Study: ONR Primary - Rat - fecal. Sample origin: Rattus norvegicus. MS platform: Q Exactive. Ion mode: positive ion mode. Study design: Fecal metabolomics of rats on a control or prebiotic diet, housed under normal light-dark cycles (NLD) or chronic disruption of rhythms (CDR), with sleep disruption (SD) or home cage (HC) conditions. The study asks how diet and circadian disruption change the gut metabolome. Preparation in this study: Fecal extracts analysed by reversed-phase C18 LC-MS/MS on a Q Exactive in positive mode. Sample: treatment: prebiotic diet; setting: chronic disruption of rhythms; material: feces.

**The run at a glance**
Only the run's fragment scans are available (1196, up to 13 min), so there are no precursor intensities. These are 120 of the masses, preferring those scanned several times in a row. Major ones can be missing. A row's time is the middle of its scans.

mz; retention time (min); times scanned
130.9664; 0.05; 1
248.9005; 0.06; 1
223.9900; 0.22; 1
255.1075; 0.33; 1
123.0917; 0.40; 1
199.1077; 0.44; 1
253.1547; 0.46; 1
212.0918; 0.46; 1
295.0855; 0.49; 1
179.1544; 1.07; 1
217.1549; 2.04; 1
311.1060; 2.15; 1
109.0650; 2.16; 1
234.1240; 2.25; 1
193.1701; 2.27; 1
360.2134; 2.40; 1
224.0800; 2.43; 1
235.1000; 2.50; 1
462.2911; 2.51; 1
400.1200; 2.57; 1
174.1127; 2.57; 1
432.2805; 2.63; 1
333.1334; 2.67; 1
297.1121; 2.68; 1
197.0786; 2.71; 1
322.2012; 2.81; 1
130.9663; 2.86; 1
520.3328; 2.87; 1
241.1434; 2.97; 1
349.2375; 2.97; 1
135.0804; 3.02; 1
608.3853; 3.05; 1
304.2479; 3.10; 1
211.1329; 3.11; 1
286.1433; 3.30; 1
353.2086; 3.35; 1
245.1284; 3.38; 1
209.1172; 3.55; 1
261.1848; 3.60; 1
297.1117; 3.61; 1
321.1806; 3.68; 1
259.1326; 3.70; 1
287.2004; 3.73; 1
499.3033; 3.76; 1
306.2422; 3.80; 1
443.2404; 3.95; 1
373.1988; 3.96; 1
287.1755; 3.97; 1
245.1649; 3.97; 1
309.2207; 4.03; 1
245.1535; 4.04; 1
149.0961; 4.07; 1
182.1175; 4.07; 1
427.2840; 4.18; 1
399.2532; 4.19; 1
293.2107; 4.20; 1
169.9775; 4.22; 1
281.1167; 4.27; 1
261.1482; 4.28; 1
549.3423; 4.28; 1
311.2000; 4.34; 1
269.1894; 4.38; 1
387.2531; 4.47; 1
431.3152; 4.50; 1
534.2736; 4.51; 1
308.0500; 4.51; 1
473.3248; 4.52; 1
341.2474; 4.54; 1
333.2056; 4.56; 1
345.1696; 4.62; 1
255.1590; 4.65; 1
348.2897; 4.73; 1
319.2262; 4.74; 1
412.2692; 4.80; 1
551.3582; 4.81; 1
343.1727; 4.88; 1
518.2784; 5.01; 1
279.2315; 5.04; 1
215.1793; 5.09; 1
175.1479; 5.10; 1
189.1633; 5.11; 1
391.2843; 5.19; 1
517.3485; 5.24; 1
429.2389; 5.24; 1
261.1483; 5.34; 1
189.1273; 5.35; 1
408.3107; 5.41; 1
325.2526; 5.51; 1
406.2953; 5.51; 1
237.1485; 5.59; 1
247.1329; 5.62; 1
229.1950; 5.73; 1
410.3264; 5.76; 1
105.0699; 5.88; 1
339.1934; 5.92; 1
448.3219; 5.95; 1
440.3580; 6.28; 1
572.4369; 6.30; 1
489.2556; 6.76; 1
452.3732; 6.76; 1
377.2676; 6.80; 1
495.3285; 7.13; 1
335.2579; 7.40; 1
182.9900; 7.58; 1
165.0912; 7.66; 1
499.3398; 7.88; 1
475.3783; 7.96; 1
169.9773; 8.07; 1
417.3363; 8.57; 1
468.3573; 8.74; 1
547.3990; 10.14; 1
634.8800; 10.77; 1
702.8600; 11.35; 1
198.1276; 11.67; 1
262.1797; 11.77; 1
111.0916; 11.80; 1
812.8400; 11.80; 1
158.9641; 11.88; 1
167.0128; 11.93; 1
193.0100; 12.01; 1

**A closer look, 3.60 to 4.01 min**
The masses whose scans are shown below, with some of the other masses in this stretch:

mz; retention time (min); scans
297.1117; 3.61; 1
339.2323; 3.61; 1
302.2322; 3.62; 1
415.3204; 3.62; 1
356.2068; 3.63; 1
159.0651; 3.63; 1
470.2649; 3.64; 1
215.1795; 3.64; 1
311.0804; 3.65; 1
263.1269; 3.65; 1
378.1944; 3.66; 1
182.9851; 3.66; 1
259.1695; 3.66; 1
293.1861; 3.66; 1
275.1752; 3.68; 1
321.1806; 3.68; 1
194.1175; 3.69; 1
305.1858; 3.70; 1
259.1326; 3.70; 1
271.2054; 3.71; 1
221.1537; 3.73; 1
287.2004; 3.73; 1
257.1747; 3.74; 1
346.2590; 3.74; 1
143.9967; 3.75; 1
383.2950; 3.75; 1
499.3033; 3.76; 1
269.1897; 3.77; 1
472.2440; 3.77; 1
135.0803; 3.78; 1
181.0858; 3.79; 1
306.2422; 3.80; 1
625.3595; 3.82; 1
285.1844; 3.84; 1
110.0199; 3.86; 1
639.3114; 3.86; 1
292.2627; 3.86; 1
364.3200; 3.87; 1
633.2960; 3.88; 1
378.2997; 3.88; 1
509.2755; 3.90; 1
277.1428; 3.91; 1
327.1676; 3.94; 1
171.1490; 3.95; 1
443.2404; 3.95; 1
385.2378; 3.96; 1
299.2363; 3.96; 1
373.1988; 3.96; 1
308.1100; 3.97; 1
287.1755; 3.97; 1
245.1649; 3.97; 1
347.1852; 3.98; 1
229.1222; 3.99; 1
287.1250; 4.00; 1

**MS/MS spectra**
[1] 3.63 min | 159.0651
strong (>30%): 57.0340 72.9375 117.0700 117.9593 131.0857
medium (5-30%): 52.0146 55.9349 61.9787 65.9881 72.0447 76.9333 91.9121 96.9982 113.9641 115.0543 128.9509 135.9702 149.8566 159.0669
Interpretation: Best ion formula, uncertain: C7H11O4+. This scan alone may not settle the call.

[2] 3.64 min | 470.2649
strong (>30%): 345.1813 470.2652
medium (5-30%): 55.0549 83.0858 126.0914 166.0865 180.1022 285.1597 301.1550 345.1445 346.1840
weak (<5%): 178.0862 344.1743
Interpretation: Best ion formula, uncertain: C26H36N3O5+. May be an in-source fragment. Estimated probability 0.85.
Annotated peaks:
55.0549 C4H7+
83.0858 C6H11+
126.0914 C7H12NO+
166.0865 C9H12NO2+
178.0862 C10H12NO2+
180.1022 C10H14NO2+
285.1597 C17H21N2O2+
301.1550 C17H21N2O3+
345.1445 C18H21N2O5+
345.1813 C19H25N2O4+
470.2652 C26H36N3O5+ precursor

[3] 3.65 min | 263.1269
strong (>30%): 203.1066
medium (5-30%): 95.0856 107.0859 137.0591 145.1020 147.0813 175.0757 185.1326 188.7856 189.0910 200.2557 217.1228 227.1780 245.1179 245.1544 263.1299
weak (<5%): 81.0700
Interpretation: C15H19O4+; most likely C15H18O4 as [M+H]+. No structure assigned. Estimated probability 0.72.
Annotated peaks:
81.0700 C6H9+
95.0856 C7H11+
107.0859 C8H11+
137.0591 C8H9O2+
145.1020 C11H13+
147.0813 C10H11O+
175.0757 C11H11O2+ (C4H8O2 lost)
185.1326 C14H17+ (CH2O4 lost)
189.0910 C12H13O2+ (C3H6O2 lost)
203.1066 C13H15O2+ (C2H4O2 lost)
217.1228 C14H17O2+ (CH2O2 lost)
245.1179 C15H17O3+ (H2O lost)
263.1299 C15H19O4+ precursor

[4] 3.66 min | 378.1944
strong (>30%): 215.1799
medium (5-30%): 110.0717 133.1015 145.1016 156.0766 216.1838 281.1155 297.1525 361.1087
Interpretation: Fragments with one fitting formula: 156.0766 C6H10N3O2+, 145.1016 C11H13+, 133.1015 C10H13+, 110.0717 C5H8N3+. Formula candidates: C20H29ClN3O2+, score 0.18. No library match.

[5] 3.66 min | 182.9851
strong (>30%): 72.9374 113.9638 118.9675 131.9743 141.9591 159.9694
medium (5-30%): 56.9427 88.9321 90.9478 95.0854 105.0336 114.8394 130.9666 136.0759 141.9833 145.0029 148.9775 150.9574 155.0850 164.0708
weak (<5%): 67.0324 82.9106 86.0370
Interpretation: Likely inorganic or metal-containing ion. Estimated probability 0.80.

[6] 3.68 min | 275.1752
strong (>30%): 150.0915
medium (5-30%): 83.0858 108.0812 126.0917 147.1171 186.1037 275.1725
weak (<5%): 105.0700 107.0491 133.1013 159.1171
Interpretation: Best ion formula, uncertain: C16H23N2O2+. Estimated probability 0.73.
Annotated peaks:
83.0858 C6H11+
105.0700 C8H9+
107.0491 C7H7O+
108.0812 C7H10N+
126.0917 C7H12NO+
133.1013 C10H13+
147.1171 C11H15+
150.0915 C9H12NO+
159.1171 C12H15+
275.1725 C16H23N2O2+ precursor

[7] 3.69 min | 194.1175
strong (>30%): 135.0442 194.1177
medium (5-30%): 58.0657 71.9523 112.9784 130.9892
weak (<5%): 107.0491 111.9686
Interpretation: C11H16NO2+; most likely C11H16NO2 as [M]+. No structure assigned. Estimated probability 0.81.
Possible structures for C11H16NO2 [M]+ (probability):
48% (4-carboxyphenyl)methyl-trimethylazanium, C[N+](C)(C)Cc1ccc(C(=O)O)cc1
3% (3-carboxyphenyl)methyl-trimethylazanium, C[N+](C)(C)Cc1cccc(C(=O)O)c1
49% other
Annotated peaks:
58.0657 C3H8N+
107.0491 C7H7O+ (C4H9NO lost)
135.0442 C8H7O2+ (C3H9N lost)
194.1177 C11H16NO2+ precursor

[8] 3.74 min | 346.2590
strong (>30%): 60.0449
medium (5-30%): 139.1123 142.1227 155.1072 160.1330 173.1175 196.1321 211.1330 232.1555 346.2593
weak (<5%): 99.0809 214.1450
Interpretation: Best ion formula, uncertain: C18H36NO5+. This scan alone may not settle the call. Estimated probability 0.85.
Annotated peaks:
60.0449 C2H6NO+
99.0809 C6H11O+
139.1123 C9H15O+
142.1227 C8H16NO+
155.1072 C9H15O2+
160.1330 C8H18NO2+
173.1175 C9H17O3+
214.1450 C11H20NO3+
232.1555 C11H22NO4+
346.2593 C18H36NO5+ precursor

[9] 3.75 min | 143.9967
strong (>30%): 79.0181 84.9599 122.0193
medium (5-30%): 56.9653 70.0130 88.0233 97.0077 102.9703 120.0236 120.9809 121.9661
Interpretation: Likely inorganic or metal-containing ion. This scan alone may not settle the call. Estimated probability 0.78.

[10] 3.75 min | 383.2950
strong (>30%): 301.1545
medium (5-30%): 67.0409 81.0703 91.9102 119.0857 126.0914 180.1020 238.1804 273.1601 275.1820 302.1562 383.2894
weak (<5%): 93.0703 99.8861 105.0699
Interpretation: Best ion formula, uncertain: C26H39O2+. This scan alone may not settle the call. Some main peaks are unassigned, so the spectrum may be mixed.

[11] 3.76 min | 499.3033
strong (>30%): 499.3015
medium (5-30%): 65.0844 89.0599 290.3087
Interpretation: Best ion formula, uncertain: C28H44NaO6+. Another ion of the same compound would help confirm this.

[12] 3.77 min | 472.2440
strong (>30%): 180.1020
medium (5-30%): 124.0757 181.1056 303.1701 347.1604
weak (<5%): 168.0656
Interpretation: Best ion formula, uncertain: C25H34N3O6+. This scan alone may not settle the call. Estimated probability 0.88.
Annotated peaks:
124.0757 C7H10NO+
168.0656 C8H10NO3+
180.1020 C10H14NO2+
303.1701 C17H23N2O3+
347.1604 C18H23N2O5+

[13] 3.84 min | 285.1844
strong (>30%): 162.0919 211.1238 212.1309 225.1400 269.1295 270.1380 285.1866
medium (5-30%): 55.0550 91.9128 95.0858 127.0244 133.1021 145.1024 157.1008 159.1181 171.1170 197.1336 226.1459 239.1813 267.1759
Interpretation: Probably not a sample metabolite as such: calcium adduct ion, CaC13H29N2O2+. Estimated probability 0.55.

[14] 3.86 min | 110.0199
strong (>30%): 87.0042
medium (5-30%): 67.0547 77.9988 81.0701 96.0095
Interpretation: Likely inorganic or metal-containing ion. This scan alone may not settle the call. Estimated probability 0.90.

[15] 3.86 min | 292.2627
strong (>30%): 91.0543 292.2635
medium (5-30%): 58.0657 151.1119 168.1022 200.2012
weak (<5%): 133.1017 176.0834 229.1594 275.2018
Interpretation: C19H34NO+; most likely C19H34NO as [M]+. No structure assigned. Estimated probability 0.82.
Possible structures for C19H34NO [M]+ (probability):
17% C[N+](C)(CCCCCCCCCCO)Cc1ccccc1 (in silico)
83% other
Annotated peaks:
58.0657 C3H8N+
91.0543 C7H7+
133.1017 C10H13+
151.1119 C10H15O+
200.2012 C12H26NO+ (C7H8 lost)
292.2635 C19H34NO+ precursor

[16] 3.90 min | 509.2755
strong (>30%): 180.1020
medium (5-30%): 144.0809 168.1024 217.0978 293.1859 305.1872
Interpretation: Fragments with one fitting formula: 168.1024 C9H14NO2+, 144.0809 C10H10N+. Formula candidates: C28H37N4O5+, score 0.22. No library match.

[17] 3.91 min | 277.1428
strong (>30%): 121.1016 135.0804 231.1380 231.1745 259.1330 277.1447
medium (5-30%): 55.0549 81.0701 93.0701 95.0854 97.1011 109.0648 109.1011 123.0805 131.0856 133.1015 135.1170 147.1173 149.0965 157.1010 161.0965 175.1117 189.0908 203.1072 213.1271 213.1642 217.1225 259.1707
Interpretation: Ion formula C16H21O4+; adduct and structure open. Estimated probability 0.99.
Possible structures (probability):
10% CC(=CCC1=C(C)C(=O)C(C)=C(C)C1=O)CCC(=O)O as [M+H]+
5% Cc1c(C)c(O)c(C=CC2(C)CCC(=O)O2)c(C)c1O as [M+H]+
4% Tocopheronic acid, CC1=C(C)C(=O)C(CCC(C)(O)CCC(=O)O)=C(C)C1=O as [M+H-H2O]+
81% other
Annotated peaks:
55.0549 C4H7+
81.0701 C6H9+
93.0701 C7H9+
95.0854 C7H11+
97.1011 C7H13+
109.0648 C7H9O+
109.1011 C8H13+
121.1016 C9H13+
123.0805 C8H11O+
131.0856 C10H11+
133.1015 C10H13+
135.0804 C9H11O+
135.1170 C10H15+
147.1173 C11H15+
149.0965 C10H13O+
157.1010 C12H13+
161.0965 C11H13O+
175.1117 C12H15O+
189.0908 C12H13O2+ (C4H8O2 lost)
203.1072 C13H15O2+ (C3H6O2 lost)
213.1271 C15H17O+ (CH2O2 + H2O lost)
217.1225 C14H17O2+ (C2H4O2 lost)
231.1380 C15H19O2+ (CH2O2 lost)
259.1330 C16H19O3+ (H2O lost)
277.1447 C16H21O4+ precursor

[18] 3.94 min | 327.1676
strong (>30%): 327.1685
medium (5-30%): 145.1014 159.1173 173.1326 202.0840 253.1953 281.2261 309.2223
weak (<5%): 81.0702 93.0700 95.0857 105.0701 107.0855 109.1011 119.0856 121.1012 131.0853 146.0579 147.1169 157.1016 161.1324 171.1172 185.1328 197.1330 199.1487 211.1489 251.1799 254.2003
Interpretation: Fragments with one fitting formula: 173.1326 C13H17+, 171.1172 C13H15+, 161.1324 C12H17+, 159.1173 C12H15+, 157.1016 C12H13+, 147.1169 C11H15+, 145.1014 C11H13+, 131.0853 C10H11+, 121.1012 C9H13+, 119.0856 C9H11+, 109.1011 C8H13+, 107.0855 C8H11+, 105.0701 C8H9+, 95.0857 C7H11+, 93.0700 C7H9+, 81.0702 C6H9+. No confident formula. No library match.

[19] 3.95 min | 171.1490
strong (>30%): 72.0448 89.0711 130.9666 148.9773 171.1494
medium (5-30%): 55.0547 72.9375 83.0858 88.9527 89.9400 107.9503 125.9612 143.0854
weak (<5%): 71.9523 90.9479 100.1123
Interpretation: Best ion formula, uncertain: C9H19N2O+.

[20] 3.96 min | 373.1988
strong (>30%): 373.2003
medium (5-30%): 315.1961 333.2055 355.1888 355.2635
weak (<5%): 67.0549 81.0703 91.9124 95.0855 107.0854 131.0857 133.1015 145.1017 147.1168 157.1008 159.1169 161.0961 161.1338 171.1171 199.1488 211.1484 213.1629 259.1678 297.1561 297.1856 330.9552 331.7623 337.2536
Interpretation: C20H30NaO5+; most likely C20H30O5 as [M+Na]+. No structure assigned. Estimated probability 0.83.
Annotated peaks:
67.0549 C5H7+
81.0703 C6H9+
95.0855 C7H11+
107.0854 C8H11+
131.0857 C10H11+
133.1015 C10H13+
145.1017 C11H13+
147.1168 C11H15+
157.1008 C12H13+
159.1169 C12H15+
161.0961 C11H13O+
171.1171 C13H15+
199.1488 C15H19+
211.1484 C16H19+
259.1678 C15H24NaO2+
297.1856 C20H25O2+
315.1961 C20H27O3+
333.2055 C20H29O4+ (HNaO lost)
355.1888 C20H28NaO4+ (H2O lost)
373.2003 C20H30NaO5+ precursor

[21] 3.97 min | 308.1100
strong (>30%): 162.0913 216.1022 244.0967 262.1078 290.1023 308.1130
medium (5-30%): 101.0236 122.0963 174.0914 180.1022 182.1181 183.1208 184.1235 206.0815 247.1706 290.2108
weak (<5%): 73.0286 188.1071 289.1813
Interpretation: Fragments with one fitting formula: 122.0963 C8H12N+, 101.0236 C4H5O3+. No confident formula. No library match.

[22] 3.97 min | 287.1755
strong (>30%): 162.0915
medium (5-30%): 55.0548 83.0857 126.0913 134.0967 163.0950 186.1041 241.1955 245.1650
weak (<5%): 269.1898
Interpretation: Losses from the precursor: C2H2O to 245.1650. Formula candidates: C17H23N2O2+, score 0.52. If right, neutral C17H22N2O2, [M+H]+. If C17H23N2O2+: assigned product ions: 245.1650 C15H21N2O+, 162.0915 C10H12NO+, 134.0967 C9H12N+, 126.0913 C7H12NO+, 83.0857 C6H11+, 55.0548 C4H7+. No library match.

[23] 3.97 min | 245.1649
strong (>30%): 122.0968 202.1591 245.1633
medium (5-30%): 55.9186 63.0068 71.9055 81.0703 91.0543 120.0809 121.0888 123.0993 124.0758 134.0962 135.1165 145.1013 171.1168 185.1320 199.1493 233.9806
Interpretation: Losses from the precursor: HNCO to 202.1591. Formula candidates: C15H21N2O+, score 0.89. If right, neutral C15H20N2O, [M+H]+. If C15H21N2O+: assigned product ions: 202.1591 C14H20N+, 185.1320 C14H17+, 171.1168 C13H15+, 145.1013 C11H13+, 135.1165 C10H15+, 134.0962 C9H12N+, 124.0758 C7H10NO+, 122.0968 C8H12N+, 120.0809 C8H10N+, 91.0543 C7H7+, 81.0703 C6H9+. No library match.

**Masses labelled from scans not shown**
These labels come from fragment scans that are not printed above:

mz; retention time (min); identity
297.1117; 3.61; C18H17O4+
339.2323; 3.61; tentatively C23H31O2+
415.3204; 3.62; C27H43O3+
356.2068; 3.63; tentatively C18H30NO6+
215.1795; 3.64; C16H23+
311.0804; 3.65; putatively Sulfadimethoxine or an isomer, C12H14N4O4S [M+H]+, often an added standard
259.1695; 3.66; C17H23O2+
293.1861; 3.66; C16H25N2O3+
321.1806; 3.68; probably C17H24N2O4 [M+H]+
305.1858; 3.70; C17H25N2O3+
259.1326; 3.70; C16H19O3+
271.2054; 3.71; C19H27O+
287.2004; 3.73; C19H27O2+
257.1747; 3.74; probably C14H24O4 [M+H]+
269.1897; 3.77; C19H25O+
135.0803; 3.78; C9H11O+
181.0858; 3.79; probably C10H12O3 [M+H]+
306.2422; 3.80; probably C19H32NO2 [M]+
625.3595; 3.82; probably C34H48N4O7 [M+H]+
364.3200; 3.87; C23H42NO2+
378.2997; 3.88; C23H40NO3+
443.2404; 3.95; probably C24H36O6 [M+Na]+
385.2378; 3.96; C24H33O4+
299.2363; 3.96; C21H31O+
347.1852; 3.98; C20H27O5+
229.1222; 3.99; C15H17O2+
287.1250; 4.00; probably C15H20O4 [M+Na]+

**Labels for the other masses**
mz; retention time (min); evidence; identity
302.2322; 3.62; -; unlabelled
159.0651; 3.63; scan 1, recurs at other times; tentatively C7H11O4+ (perhaps background, or a peak's tail)
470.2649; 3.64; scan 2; tentatively C26H36N3O5+
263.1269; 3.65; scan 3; probably C15H18O4 [M+H]+
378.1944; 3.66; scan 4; unlabelled
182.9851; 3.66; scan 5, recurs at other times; probably an inorganic or metal-containing ion (perhaps background, or a peak's tail)
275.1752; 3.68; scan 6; tentatively C16H23N2O2+
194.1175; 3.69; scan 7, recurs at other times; probably C11H16NO2 [M]+ (perhaps background, or a peak's tail)
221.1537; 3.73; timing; probably [M+H-2H2O]+ of the molecule that gives 257.1747 (C14H24O4)
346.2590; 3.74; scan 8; tentatively C18H36NO5+
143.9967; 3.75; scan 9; probably an inorganic or metal-containing ion
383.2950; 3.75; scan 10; tentatively C26H39O2+ (the spectrum may be mixed)
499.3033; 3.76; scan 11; tentatively C28H44NaO6+
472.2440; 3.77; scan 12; tentatively C25H34N3O6+
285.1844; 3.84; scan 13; probably a calcium adduct ion
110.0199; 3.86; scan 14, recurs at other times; probably an inorganic or metal-containing ion (perhaps background, or a peak's tail)
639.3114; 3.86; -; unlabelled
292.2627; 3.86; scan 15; probably C19H34NO [M]+
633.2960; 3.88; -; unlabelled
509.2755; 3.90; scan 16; unlabelled
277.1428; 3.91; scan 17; C16H21O4+
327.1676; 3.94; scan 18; unlabelled
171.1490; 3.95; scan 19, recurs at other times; tentatively C9H19N2O+ (perhaps background, or a peak's tail)
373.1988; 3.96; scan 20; probably C20H30O5 [M+Na]+
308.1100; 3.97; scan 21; unlabelled
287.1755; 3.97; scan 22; unlabelled
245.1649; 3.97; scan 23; unlabelled

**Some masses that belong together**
- At 3.74 min, 2 masses probably come from one molecule, C14H24O4: 257.1747 [M+H]+ and 221.1537 [M+H-2H2O]+.